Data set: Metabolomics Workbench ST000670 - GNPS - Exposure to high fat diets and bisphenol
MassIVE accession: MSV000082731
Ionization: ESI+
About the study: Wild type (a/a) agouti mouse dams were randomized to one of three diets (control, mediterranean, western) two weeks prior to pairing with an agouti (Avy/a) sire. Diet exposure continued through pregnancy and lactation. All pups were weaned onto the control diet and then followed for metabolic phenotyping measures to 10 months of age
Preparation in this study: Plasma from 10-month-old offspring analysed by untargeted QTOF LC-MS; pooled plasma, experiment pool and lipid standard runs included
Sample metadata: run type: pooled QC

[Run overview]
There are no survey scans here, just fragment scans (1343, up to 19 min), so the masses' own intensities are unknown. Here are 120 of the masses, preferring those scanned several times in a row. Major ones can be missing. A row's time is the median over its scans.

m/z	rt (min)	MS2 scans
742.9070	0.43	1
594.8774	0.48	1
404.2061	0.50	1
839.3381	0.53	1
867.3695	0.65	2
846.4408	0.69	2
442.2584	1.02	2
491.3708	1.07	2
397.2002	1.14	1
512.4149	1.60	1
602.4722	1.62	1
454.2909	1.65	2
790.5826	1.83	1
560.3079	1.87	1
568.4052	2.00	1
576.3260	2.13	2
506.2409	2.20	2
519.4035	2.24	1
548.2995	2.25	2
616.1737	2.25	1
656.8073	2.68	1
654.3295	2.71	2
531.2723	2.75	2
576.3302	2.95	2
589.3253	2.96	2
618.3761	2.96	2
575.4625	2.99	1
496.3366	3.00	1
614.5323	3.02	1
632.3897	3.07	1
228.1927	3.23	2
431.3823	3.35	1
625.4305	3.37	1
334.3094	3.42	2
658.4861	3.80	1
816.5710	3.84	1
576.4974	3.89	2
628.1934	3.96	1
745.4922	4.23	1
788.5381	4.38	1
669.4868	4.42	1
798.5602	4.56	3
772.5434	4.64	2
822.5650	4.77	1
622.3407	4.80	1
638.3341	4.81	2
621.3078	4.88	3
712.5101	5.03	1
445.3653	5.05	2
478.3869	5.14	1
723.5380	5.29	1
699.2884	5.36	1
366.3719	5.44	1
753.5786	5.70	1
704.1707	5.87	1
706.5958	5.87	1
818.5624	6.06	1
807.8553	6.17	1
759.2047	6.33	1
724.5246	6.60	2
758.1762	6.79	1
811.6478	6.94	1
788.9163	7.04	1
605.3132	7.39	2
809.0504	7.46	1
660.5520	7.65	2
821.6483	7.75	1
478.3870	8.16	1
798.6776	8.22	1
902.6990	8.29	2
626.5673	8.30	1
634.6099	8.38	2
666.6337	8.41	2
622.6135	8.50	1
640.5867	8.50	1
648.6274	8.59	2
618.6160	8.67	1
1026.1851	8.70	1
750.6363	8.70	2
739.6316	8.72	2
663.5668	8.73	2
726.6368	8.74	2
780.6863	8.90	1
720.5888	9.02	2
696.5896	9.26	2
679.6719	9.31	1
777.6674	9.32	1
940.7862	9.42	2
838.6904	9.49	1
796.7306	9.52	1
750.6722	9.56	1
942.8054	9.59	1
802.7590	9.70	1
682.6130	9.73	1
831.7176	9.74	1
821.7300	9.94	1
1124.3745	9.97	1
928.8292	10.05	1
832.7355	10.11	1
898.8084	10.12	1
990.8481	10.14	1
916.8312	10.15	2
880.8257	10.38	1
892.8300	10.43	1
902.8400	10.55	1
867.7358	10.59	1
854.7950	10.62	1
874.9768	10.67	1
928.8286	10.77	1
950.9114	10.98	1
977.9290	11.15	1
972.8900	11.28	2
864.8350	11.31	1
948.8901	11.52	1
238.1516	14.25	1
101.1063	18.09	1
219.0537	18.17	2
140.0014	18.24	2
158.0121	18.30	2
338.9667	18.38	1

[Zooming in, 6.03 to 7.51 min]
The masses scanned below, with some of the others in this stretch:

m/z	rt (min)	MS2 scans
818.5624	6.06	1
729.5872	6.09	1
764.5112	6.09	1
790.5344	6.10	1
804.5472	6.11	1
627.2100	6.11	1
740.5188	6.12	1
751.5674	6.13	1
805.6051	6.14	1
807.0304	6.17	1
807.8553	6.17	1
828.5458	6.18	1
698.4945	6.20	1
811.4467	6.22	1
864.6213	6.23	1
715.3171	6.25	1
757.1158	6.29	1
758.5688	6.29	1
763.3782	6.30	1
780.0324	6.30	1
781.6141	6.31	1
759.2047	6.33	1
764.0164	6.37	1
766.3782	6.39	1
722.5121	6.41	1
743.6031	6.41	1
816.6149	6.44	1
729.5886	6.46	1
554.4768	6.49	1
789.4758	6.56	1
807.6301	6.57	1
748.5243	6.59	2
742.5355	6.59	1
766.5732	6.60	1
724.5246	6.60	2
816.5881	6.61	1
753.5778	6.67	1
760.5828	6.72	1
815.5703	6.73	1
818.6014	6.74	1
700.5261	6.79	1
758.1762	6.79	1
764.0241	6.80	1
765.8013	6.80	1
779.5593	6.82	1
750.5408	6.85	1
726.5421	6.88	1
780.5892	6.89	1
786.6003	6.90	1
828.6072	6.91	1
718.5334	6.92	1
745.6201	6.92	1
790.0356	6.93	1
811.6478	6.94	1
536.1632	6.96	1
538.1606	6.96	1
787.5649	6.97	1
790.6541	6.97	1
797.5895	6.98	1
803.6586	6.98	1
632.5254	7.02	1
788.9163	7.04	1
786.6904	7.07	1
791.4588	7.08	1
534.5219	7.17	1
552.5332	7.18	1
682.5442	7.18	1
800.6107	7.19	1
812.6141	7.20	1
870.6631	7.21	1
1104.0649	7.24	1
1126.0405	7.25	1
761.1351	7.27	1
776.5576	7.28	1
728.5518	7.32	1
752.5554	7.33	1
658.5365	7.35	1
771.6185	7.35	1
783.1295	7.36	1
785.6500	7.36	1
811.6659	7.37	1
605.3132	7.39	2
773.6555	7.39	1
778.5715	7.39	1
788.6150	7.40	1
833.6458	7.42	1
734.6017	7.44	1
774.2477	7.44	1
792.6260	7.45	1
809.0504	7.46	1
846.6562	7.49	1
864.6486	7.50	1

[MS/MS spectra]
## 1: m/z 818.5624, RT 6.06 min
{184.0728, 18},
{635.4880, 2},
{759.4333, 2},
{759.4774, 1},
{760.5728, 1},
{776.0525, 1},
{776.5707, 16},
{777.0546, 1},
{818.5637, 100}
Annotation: Ion formula probably C47H81NO8P+. This scan alone may not settle the call. Estimated probability 0.81.
Peak formulas, by exact mass: 184.0728 = C5H15NO4P+; 776.5707 = C46H81O7P+•; 818.5637 = C47H81NO8P+ (precursor)

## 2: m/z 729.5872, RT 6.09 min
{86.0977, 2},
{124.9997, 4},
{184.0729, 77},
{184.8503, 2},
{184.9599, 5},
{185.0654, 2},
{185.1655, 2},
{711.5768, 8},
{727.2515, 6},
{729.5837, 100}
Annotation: Lipid: SM 36:2;O2 (C41H81N2O6P, [M+H]+).
Peak formulas, by exact mass: 124.9997 = C2H6O4P+; 184.0729 = C5H15NO4P+; 711.5768 = C41H80N2O5P+ (H2O lost); 729.5837 = C41H82N2O6P+ (precursor)

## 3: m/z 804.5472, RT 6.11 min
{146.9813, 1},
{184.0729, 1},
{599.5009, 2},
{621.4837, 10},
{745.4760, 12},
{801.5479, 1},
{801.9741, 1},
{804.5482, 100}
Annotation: Ion C44H80NNaO8P+, likely [M+Na]+ of C44H80NO8P; structure open. Estimated probability 0.74. Likely class: Glycerophospholipids.
Peak formulas, by exact mass: 146.9813 = C2H5NaO4P+; 745.4760 = C41H71NaO8P+ (C3H9N lost); 804.5482 = C44H80NNaO8P+ (precursor)

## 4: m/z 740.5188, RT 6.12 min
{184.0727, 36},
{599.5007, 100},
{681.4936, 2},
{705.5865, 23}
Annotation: Ion formula probably C41H75NO8P+. Estimated probability 0.90. Likely class: Glycerophospholipids.
Peak formulas, by exact mass: 184.0727 = C5H15NO4P+; 599.5007 = C39H67O4+

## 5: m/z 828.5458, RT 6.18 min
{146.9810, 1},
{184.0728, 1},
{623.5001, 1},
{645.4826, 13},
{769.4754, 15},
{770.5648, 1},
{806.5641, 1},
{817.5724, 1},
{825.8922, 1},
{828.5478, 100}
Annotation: Ion C46H80NNaO8P+, likely [M+Na]+ of C46H80NO8P; structure open. Estimated probability 0.92. Likely class: Glycerophospholipids.
Peak formulas, by exact mass: 769.4754 = C43H71NaO8P+ (C3H9N lost); 828.5478 = C46H80NNaO8P+ (precursor)

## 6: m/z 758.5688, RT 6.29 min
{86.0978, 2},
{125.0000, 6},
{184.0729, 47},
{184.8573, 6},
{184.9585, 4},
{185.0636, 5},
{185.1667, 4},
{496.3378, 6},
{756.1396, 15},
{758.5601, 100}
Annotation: Level 3: PC 34:2 | C42H80NO8P | [M+H]+.
Peak formulas, by exact mass: 125.0000 = C2H6O4P+; 184.0729 = C5H15NO4P+; 496.3378 = C24H51NO7P+; 758.5601 = C42H81NO8P+ (precursor)

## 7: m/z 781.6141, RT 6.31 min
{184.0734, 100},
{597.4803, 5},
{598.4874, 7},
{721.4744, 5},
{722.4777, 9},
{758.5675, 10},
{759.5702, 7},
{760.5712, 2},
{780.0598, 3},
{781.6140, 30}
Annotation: Lipid SM 40:4;O2 (C45H85N2O6P, [M+H]+); chains and positions are not fixed. Estimated probability 0.94.
Peak formulas, by exact mass: 184.0734 = C5H15NO4P+; 781.6140 = C45H86N2O6P+ (precursor)

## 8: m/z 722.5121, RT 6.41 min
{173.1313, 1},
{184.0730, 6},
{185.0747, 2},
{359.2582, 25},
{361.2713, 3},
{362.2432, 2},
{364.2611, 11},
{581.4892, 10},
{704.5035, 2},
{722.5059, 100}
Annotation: Composition C41H73NO7P+; not identified further. Estimated probability 1.00. Likely class: Glycerophospholipids.
Peak formulas, by exact mass: 173.1313 = C13H17+; 184.0730 = C5H15NO4P+; 359.2582 = C23H35O3+; 361.2713 = C23H37O3+; 362.2432 = C18H37NO4P+; 704.5035 = C41H71NO6P+ (H2O lost); 722.5059 = C41H73NO7P+ (precursor)

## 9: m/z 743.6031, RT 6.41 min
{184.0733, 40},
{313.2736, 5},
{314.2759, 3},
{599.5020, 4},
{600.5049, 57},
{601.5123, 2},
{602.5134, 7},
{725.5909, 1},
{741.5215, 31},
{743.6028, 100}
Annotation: Level 3: SM 37:2;O2 | C42H83N2O6P | [M+H]+.
Peak formulas, by exact mass: 184.0733 = C5H15NO4P+; 313.2736 = C19H37O3+; 743.6028 = C42H84N2O6P+ (precursor)

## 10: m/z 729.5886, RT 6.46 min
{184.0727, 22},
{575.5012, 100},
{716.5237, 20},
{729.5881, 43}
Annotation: Ion formula probably C41H82N2O6P+.

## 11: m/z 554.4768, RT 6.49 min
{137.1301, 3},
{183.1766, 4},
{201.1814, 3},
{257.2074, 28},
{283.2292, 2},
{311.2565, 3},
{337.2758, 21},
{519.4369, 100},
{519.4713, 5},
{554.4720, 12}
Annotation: Ion formula probably C33H64NO5+. The call may need more than this one scan.

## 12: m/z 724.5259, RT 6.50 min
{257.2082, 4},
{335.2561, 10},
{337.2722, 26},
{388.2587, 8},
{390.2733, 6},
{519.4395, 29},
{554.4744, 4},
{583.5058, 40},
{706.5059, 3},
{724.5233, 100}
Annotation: Ion C41H75NO7P+, likely [M+H]+ of C41H74NO7P; structure open. Estimated probability 0.94. Likely class: Glycerophospholipids.
Peak formulas, by exact mass: 335.2561 = C21H35O3+; 337.2722 = C21H37O3+; 388.2587 = C20H39NO4P+; 519.4395 = C33H59O4+; 583.5058 = C39H67O3+; 724.5233 = C41H75NO7P+ (precursor)

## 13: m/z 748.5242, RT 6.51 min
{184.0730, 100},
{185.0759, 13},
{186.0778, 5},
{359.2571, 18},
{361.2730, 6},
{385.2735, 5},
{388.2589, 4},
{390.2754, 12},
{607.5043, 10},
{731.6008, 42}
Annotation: Composition C43H75NO7P+; not identified further. Estimated probability 1.00. Likely class: Glycerophospholipids.
Peak formulas, by exact mass: 184.0730 = C5H15NO4P+; 359.2571 = C23H35O3+; 361.2730 = C23H37O3+; 390.2754 = C20H41NO4P+

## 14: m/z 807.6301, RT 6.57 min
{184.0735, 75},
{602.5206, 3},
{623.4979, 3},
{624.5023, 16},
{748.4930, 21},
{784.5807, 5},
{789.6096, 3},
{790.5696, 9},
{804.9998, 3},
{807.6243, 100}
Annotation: Ion C47H88N2O6P+, likely [M+H]+ of C47H87N2O6P; structure open. This scan alone may not settle the call. Estimated probability 0.77.
Peak formulas, by exact mass: 184.0735 = C5H15NO4P+; 624.5023 = C36H69N2O4P+•

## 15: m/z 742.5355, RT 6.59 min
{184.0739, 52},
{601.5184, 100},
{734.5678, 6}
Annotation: Composition C41H77NO8P+; not identified further. Estimated probability 0.98. Likely class: Glycerophospholipids.
Peak formulas, by exact mass: 184.0739 = C5H15NO4P+; 601.5184 = C39H69O4+

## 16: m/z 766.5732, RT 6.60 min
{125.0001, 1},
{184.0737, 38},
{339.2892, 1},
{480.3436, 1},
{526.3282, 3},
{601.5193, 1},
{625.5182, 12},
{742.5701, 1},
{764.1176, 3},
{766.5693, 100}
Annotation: Lipid: PC O-36:5 (C44H80NO7P, [M+H]+).
Peak formulas, by exact mass: 184.0737 = C5H15NO4P+; 526.3282 = C28H49NO6P+; 766.5693 = C44H81NO7P+ (precursor)

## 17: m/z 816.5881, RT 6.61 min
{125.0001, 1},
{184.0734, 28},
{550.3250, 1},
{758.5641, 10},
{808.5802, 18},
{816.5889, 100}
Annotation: [M+H]+ of PC O-40:8, C48H82NO7P (rule-based lipid annotation).
Peak formulas, by exact mass: 184.0734 = C5H15NO4P+; 758.5641 = C46H79O6P+•; 816.5889 = C48H83NO7P+ (precursor)

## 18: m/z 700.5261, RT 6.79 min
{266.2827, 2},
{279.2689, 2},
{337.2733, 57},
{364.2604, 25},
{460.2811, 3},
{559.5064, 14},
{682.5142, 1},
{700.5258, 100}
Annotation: Composition C39H75NO7P+; not identified further. Estimated probability 1.00. Likely class: Glycerophospholipids.
Peak formulas, by exact mass: 279.2689 = C19H35O+; 337.2733 = C21H37O3+; 364.2604 = C18H39NO4P+; 460.2811 = C23H43NO6P+; 559.5064 = C37H67O3+; 700.5258 = C39H75NO7P+ (precursor)

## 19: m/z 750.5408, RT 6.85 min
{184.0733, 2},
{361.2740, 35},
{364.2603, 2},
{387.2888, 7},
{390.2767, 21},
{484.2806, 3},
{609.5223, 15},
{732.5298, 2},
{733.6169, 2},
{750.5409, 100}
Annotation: Ion C43H77NO7P+, likely [M+H]+ of C43H76NO7P; structure open. Estimated probability 0.99. Likely class: Glycerophospholipids.
Peak formulas, by exact mass: 184.0733 = C5H15NO4P+; 361.2740 = C23H37O3+; 364.2603 = C18H39NO4P+; 387.2888 = C25H39O3+; 484.2806 = C25H43NO6P+; 732.5298 = C43H75NO6P+ (H2O lost); 750.5409 = C43H77NO7P+ (precursor)

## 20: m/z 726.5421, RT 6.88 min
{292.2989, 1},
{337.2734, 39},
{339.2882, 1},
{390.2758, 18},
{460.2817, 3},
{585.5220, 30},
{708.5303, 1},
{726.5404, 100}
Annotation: Lipid PE O-36:4 (C41H76NO7P, [M+H]+); chains and positions are not fixed. Estimated probability 0.99.
Peak formulas, by exact mass: 337.2734 = C21H37O3+; 390.2758 = C20H41NO4P+; 460.2817 = C23H43NO6P+; 585.5220 = C39H69O3+; 726.5404 = C41H77NO7P+ (precursor)

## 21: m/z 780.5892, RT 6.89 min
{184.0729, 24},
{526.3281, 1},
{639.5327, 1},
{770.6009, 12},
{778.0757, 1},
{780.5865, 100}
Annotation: Ion formula probably C45H83NO7P+. Estimated probability 0.74.
Peak formulas, by exact mass: 184.0729 = C5H15NO4P+; 780.5865 = C45H83NO7P+ (precursor)

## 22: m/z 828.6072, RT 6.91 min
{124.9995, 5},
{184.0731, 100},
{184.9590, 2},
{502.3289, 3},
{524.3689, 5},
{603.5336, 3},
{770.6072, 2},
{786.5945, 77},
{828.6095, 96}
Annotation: Ion C46H87NO9P+, likely [M+H]+ of C46H86NO9P; structure open. Estimated probability 0.78.
Peak formulas, by exact mass: 124.9995 = C2H6O4P+; 184.0731 = C5H15NO4P+; 524.3689 = C26H55NO7P+; 828.6095 = C46H87NO9P+ (precursor)

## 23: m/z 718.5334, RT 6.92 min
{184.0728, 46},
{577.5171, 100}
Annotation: Ion formula probably C39H77NO8P+. Estimated probability 0.81. Likely class: Glycerophospholipids.
Peak formulas, by exact mass: 184.0728 = C5H15NO4P+; 577.5171 = C37H69O4+

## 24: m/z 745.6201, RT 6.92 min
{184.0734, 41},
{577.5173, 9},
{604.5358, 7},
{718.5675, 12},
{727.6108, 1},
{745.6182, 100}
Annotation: Level 3: SM 37:1;O2 | C42H85N2O6P | [M+H]+.
Peak formulas, by exact mass: 184.0734 = C5H15NO4P+; 745.6182 = C42H86N2O6P+ (precursor)

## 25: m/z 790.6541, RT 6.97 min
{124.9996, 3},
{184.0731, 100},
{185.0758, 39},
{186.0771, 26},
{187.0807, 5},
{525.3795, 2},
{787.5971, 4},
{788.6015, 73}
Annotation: Ion formula probably C45H91NO7P+. What was isolated is the M+2 isotope of that ion.

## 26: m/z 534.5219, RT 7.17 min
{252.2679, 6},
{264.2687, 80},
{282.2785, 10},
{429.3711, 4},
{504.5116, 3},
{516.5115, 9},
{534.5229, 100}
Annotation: Composition C35H68NO2+; not identified further. Estimated probability 1.00. Likely class: Sphingolipids.
Peak formulas, by exact mass: 252.2679 = C17H34N+; 264.2687 = C18H34N+; 282.2785 = C18H36NO+; 516.5115 = C35H66NO+ (H2O lost); 534.5229 = C35H68NO2+ (precursor)

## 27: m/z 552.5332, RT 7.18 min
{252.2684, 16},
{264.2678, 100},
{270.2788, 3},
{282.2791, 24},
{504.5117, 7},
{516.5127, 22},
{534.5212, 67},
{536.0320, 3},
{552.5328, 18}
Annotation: Level 3: Cer 18:1;O2/17:0 | C35H69NO3 | [M+H]+.
Peak formulas, by exact mass: 252.2684 = C17H34N+; 264.2678 = C18H34N+; 282.2791 = C18H36NO+; 504.5117 = C34H66NO+ (CH4O2 lost); 516.5127 = C35H66NO+ (2 H2O lost); 534.5212 = C35H68NO2+ (H2O lost); 552.5328 = C35H70NO3+ (precursor)

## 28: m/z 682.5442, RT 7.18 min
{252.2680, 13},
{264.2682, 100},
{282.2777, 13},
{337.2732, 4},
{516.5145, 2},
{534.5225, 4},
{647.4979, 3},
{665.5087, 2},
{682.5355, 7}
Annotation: Tentative formulas, best first: C36H76NO10+ 0.16. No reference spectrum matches.

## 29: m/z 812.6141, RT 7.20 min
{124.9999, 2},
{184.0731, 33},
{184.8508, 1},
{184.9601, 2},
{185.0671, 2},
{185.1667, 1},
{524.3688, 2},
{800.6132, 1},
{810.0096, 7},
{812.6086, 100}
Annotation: [M+H]+ of PC 38:3, C46H86NO8P (rule-based lipid annotation).
Peak formulas, by exact mass: 124.9999 = C2H6O4P+; 184.0731 = C5H15NO4P+; 524.3688 = C26H55NO7P+; 812.6086 = C46H87NO8P+ (precursor)

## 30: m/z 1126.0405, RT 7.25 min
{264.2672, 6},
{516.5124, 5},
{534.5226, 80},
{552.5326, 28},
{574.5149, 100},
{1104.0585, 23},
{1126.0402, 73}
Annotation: Elutes with scan 27, and together they fit one molecule, C35H69NO3, as [M+H]+ there and [2M+Na]+ here. That would make the ion C70H138N2NaO6+.

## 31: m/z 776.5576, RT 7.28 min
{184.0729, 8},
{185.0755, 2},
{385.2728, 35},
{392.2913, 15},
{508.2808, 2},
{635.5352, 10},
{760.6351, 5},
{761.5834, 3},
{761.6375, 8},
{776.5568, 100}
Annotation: Composition C45H79NO7P+; not identified further. Estimated probability 1.00. Likely class: Glycerophospholipids.
Peak formulas, by exact mass: 184.0729 = C5H15NO4P+; 392.2913 = C20H43NO4P+; 508.2808 = C27H43NO6P+; 776.5568 = C45H79NO7P+ (precursor)

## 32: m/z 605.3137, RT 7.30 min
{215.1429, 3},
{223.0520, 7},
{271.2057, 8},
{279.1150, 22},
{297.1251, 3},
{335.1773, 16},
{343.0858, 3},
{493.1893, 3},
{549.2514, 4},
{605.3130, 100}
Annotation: Level 2: Bis (2,4-di-tert-butylphenyl) pentaerythritol diphosphite | C33H50O6P2 | [M+H]+ | CC(C)(C)c1ccc(OP2OCC3(CO2)COP(Oc2ccc(C(C)(C)C)cc2C(C)(C)C)OC3)c(C(C)(C)C)c1.
Peak formulas, by exact mass: 215.1429 = C15H19O+; 223.0520 = C11H12O3P+; 271.2057 = C19H27O+; 335.1773 = C19H28O3P+; 605.3130 = C33H51O6P2+ (precursor)

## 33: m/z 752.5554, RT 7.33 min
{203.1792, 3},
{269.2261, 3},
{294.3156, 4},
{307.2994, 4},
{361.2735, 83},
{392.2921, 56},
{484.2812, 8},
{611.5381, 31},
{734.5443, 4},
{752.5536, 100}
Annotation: Lipid PE O-38:5 (C43H78NO7P, [M+H]+); chains and positions are not fixed. Estimated probability 0.99.
Peak formulas, by exact mass: 203.1792 = C15H23+; 294.3156 = C20H40N+; 307.2994 = C21H39O+; 361.2735 = C23H37O3+; 484.2812 = C25H43NO6P+; 611.5381 = C41H71O3+; 734.5443 = C43H77NO6P+ (H2O lost); 752.5536 = C43H79NO7P+ (precursor)

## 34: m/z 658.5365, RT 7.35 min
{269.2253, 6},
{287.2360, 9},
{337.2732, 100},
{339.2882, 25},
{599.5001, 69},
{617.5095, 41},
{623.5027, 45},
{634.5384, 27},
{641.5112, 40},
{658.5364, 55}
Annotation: Composition C41H72NO5+; not identified further. Estimated probability 1.00. Likely class: Glycerolipids.
Peak formulas, by exact mass: 269.2253 = C20H29+; 287.2360 = C20H31O+; 337.2732 = C21H37O3+; 339.2882 = C21H39O3+; 599.5001 = C39H67O4+ (C2H5NO lost); 617.5095 = C39H69O5+ (C2H3N lost); 623.5027 = C41H67O4+ (H2O + NH3 lost); 641.5112 = C41H69O5+ (NH3 lost); 658.5364 = C41H72NO5+ (precursor)

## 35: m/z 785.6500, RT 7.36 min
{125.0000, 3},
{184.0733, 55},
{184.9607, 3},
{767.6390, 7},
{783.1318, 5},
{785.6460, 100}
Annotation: Fragments are those of a sphingomyelin. Mass fits SM 40:2;O2, C45H89N2O6P, as [M+H]+.
Peak formulas, by exact mass: 125.0000 = C2H6O4P+; 184.0733 = C5H15NO4P+; 767.6390 = C45H88N2O5P+ (H2O lost); 785.6460 = C45H90N2O6P+ (precursor)

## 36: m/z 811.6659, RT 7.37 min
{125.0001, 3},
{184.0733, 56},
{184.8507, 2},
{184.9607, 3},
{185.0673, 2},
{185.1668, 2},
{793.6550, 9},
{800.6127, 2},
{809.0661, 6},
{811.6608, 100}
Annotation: Fragments are those of a sphingomyelin. Mass fits SM 42:3;O2, C47H91N2O6P, as [M+H]+.
Peak formulas, by exact mass: 125.0001 = C2H6O4P+; 184.0733 = C5H15NO4P+; 185.0673 = C4H14N2O4P+; 793.6550 = C47H90N2O5P+ (H2O lost); 811.6608 = C47H92N2O6P+ (precursor)

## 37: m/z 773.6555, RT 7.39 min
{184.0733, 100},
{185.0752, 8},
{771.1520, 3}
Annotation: Lipid SM 39:1;O2 (C44H89N2O6P, [M+H]+); chains and positions are not fixed. Estimated probability 0.98.
Peak formulas, by exact mass: 184.0733 = C5H15NO4P+

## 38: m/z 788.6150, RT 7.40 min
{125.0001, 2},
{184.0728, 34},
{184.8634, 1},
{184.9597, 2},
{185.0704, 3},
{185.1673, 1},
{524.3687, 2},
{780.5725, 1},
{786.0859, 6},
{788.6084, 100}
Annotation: Lipid: PC 36:1 (C44H86NO8P, [M+H]+). Only the total of carbons and double bonds is known.
Peak formulas, by exact mass: 125.0001 = C2H6O4P+; 184.0728 = C5H15NO4P+; 524.3687 = C26H55NO7P+; 788.6084 = C44H87NO8P+ (precursor)

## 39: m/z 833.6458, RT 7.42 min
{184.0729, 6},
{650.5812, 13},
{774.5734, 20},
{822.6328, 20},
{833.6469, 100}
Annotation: Elutes with scan 36, and the two masses fit one molecule, C47H91N2O6P, as [M+H]+ there and [M+Na]+ here. Likely the lipid SM 42:3;O2 (C47H91N2O6P, [M+Na]+).

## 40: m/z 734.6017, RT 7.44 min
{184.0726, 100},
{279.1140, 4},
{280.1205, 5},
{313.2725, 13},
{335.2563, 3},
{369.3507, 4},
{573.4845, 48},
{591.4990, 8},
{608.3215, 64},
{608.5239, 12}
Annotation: Lipid: PC O-33:0 (C41H84NO7P, [M+H]+).
Peak formulas, by exact mass: 184.0726 = C5H15NO4P+; 313.2725 = C19H37O3+

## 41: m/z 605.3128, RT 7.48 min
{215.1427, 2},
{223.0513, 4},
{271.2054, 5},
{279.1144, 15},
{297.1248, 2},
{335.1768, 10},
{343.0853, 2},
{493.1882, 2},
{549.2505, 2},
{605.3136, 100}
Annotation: [M+H]+ of Bis (2,4-di-tert-butylphenyl) pentaerythritol diphosphite (C33H50O6P2); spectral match. CC(C)(C)c1cc(C(C)(C)C)ccc1OP1OCC2(COP(Oc3ccc(C(C)(C)C)cc3C(C)(C)C)OC2)CO1.
Peak formulas, by exact mass: 215.1427 = C15H19O+; 223.0513 = C11H12O3P+; 271.2054 = C19H27O+; 279.1144 = C15H20O3P+; 335.1768 = C19H28O3P+; 605.3136 = C33H51O6P2+ (precursor)

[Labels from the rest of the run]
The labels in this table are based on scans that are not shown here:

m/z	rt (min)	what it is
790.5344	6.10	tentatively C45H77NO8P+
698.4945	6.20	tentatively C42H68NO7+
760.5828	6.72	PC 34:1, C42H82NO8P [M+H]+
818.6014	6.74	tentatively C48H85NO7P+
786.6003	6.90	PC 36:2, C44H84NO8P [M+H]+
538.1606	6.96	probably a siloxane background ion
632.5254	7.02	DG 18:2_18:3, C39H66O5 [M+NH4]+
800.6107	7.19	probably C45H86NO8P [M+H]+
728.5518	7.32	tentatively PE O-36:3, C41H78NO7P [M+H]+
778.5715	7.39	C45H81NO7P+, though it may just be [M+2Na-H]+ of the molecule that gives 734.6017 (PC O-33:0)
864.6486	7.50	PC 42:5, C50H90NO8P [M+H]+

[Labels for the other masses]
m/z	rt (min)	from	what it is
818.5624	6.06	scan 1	tentatively C47H81NO8P+
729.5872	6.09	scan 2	SM 36:2;O2, C41H81N2O6P [M+H]+
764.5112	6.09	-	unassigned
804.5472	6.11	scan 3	probably C44H80NO8P [M+Na]+
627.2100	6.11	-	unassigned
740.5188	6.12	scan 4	tentatively C41H75NO8P+
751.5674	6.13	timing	probably [M+Na]+ of the molecule that gives 729.5872 (SM 36:2;O2)
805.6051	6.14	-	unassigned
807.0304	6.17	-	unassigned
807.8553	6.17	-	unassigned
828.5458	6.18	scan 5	probably C46H80NO8P [M+Na]+
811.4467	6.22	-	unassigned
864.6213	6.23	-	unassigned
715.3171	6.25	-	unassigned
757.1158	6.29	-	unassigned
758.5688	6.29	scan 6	PC 34:2, C42H80NO8P [M+H]+
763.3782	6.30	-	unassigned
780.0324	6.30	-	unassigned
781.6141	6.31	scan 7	SM 40:4;O2, C45H85N2O6P [M+H]+
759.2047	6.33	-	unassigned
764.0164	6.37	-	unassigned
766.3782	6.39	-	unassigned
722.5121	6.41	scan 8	C41H73NO7P+
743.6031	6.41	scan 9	SM 37:2;O2, C42H83N2O6P [M+H]+
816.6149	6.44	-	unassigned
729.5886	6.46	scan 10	tentatively C41H82N2O6P+
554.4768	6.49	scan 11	tentatively C33H64NO5+
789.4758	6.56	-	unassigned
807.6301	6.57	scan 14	probably C47H87N2O6P [M+H]+
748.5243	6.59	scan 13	C43H75NO7P+
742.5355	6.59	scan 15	C41H77NO8P+
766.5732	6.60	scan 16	PC O-36:5, C44H80NO7P [M+H]+
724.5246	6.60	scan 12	probably C41H74NO7P [M+H]+
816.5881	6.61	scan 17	PC O-40:8, C48H82NO7P [M+H]+
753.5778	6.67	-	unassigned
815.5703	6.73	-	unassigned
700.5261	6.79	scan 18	C39H75NO7P+
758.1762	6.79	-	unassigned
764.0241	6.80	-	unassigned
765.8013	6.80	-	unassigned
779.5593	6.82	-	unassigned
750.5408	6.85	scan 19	probably C43H76NO7P [M+H]+
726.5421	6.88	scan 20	PE O-36:4, C41H76NO7P [M+H]+
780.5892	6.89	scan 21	tentatively C45H83NO7P+
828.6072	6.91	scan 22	probably C46H86NO9P [M+H]+
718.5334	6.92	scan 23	tentatively C39H77NO8P+
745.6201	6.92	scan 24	SM 37:1;O2, C42H85N2O6P [M+H]+
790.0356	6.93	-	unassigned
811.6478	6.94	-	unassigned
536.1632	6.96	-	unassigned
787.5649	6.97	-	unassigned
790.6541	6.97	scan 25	perhaps an isotope peak of C45H91NO7P+
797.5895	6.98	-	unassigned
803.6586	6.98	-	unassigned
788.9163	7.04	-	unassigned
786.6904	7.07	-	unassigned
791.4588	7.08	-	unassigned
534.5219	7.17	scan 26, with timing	probably [M+H-H2O]+ of the molecule that gives 552.5332 (Cer 18:1;O2/17:0)
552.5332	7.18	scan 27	Cer 18:1;O2/17:0, C35H69NO3 [M+H]+
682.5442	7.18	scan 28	unassigned
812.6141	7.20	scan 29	PC 38:3, C46H86NO8P [M+H]+
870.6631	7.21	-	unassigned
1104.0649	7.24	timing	probably [2M+H]+ of the molecule that gives 552.5332 (Cer 18:1;O2/17:0)
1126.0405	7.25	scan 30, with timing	probably [2M+Na]+ of the molecule that gives 552.5332 (Cer 18:1;O2/17:0)
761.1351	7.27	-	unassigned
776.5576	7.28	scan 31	C45H79NO7P+
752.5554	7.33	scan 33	PE O-38:5, C43H78NO7P [M+H]+
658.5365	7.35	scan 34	C41H72NO5+
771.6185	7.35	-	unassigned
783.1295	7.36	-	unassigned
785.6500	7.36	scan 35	SM 40:2;O2, C45H89N2O6P [M+H]+
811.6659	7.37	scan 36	SM 42:3;O2, C47H91N2O6P [M+H]+
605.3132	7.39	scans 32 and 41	putatively Bis (2,4-di-tert-butylphenyl) pentaerythritol diphosphite, C33H50O6P2 [M+H]+, usually a lab contaminant
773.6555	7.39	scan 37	SM 39:1;O2, C44H89N2O6P [M+H]+
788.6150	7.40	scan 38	PC 36:1, C44H86NO8P [M+H]+
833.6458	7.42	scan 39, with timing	probably [M+Na]+ of the molecule that gives 811.6659 (SM 42:3;O2)
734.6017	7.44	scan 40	PC O-33:0, C41H84NO7P [M+H]+
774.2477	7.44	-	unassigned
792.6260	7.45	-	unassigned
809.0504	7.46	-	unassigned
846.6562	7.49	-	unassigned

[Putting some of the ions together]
- At 6.09 min, 2 masses probably come from one molecule, SM 36:2;O2 (C41H81N2O6P): 729.5872 [M+H]+ and 751.5674 [M+Na]+.
- At 7.18 min, 4 masses probably come from one molecule, Cer 18:1;O2/17:0 (C35H69NO3): 552.5332 [M+H]+, 534.5219 [M+H-H2O]+, 1104.0649 [2M+H]+ and 1126.0405 [2M+Na]+.
- At 7.37 min, 2 masses probably come from one molecule, SM 42:3;O2 (C47H91N2O6P): 811.6659 [M+H]+ and 833.6458 [M+Na]+.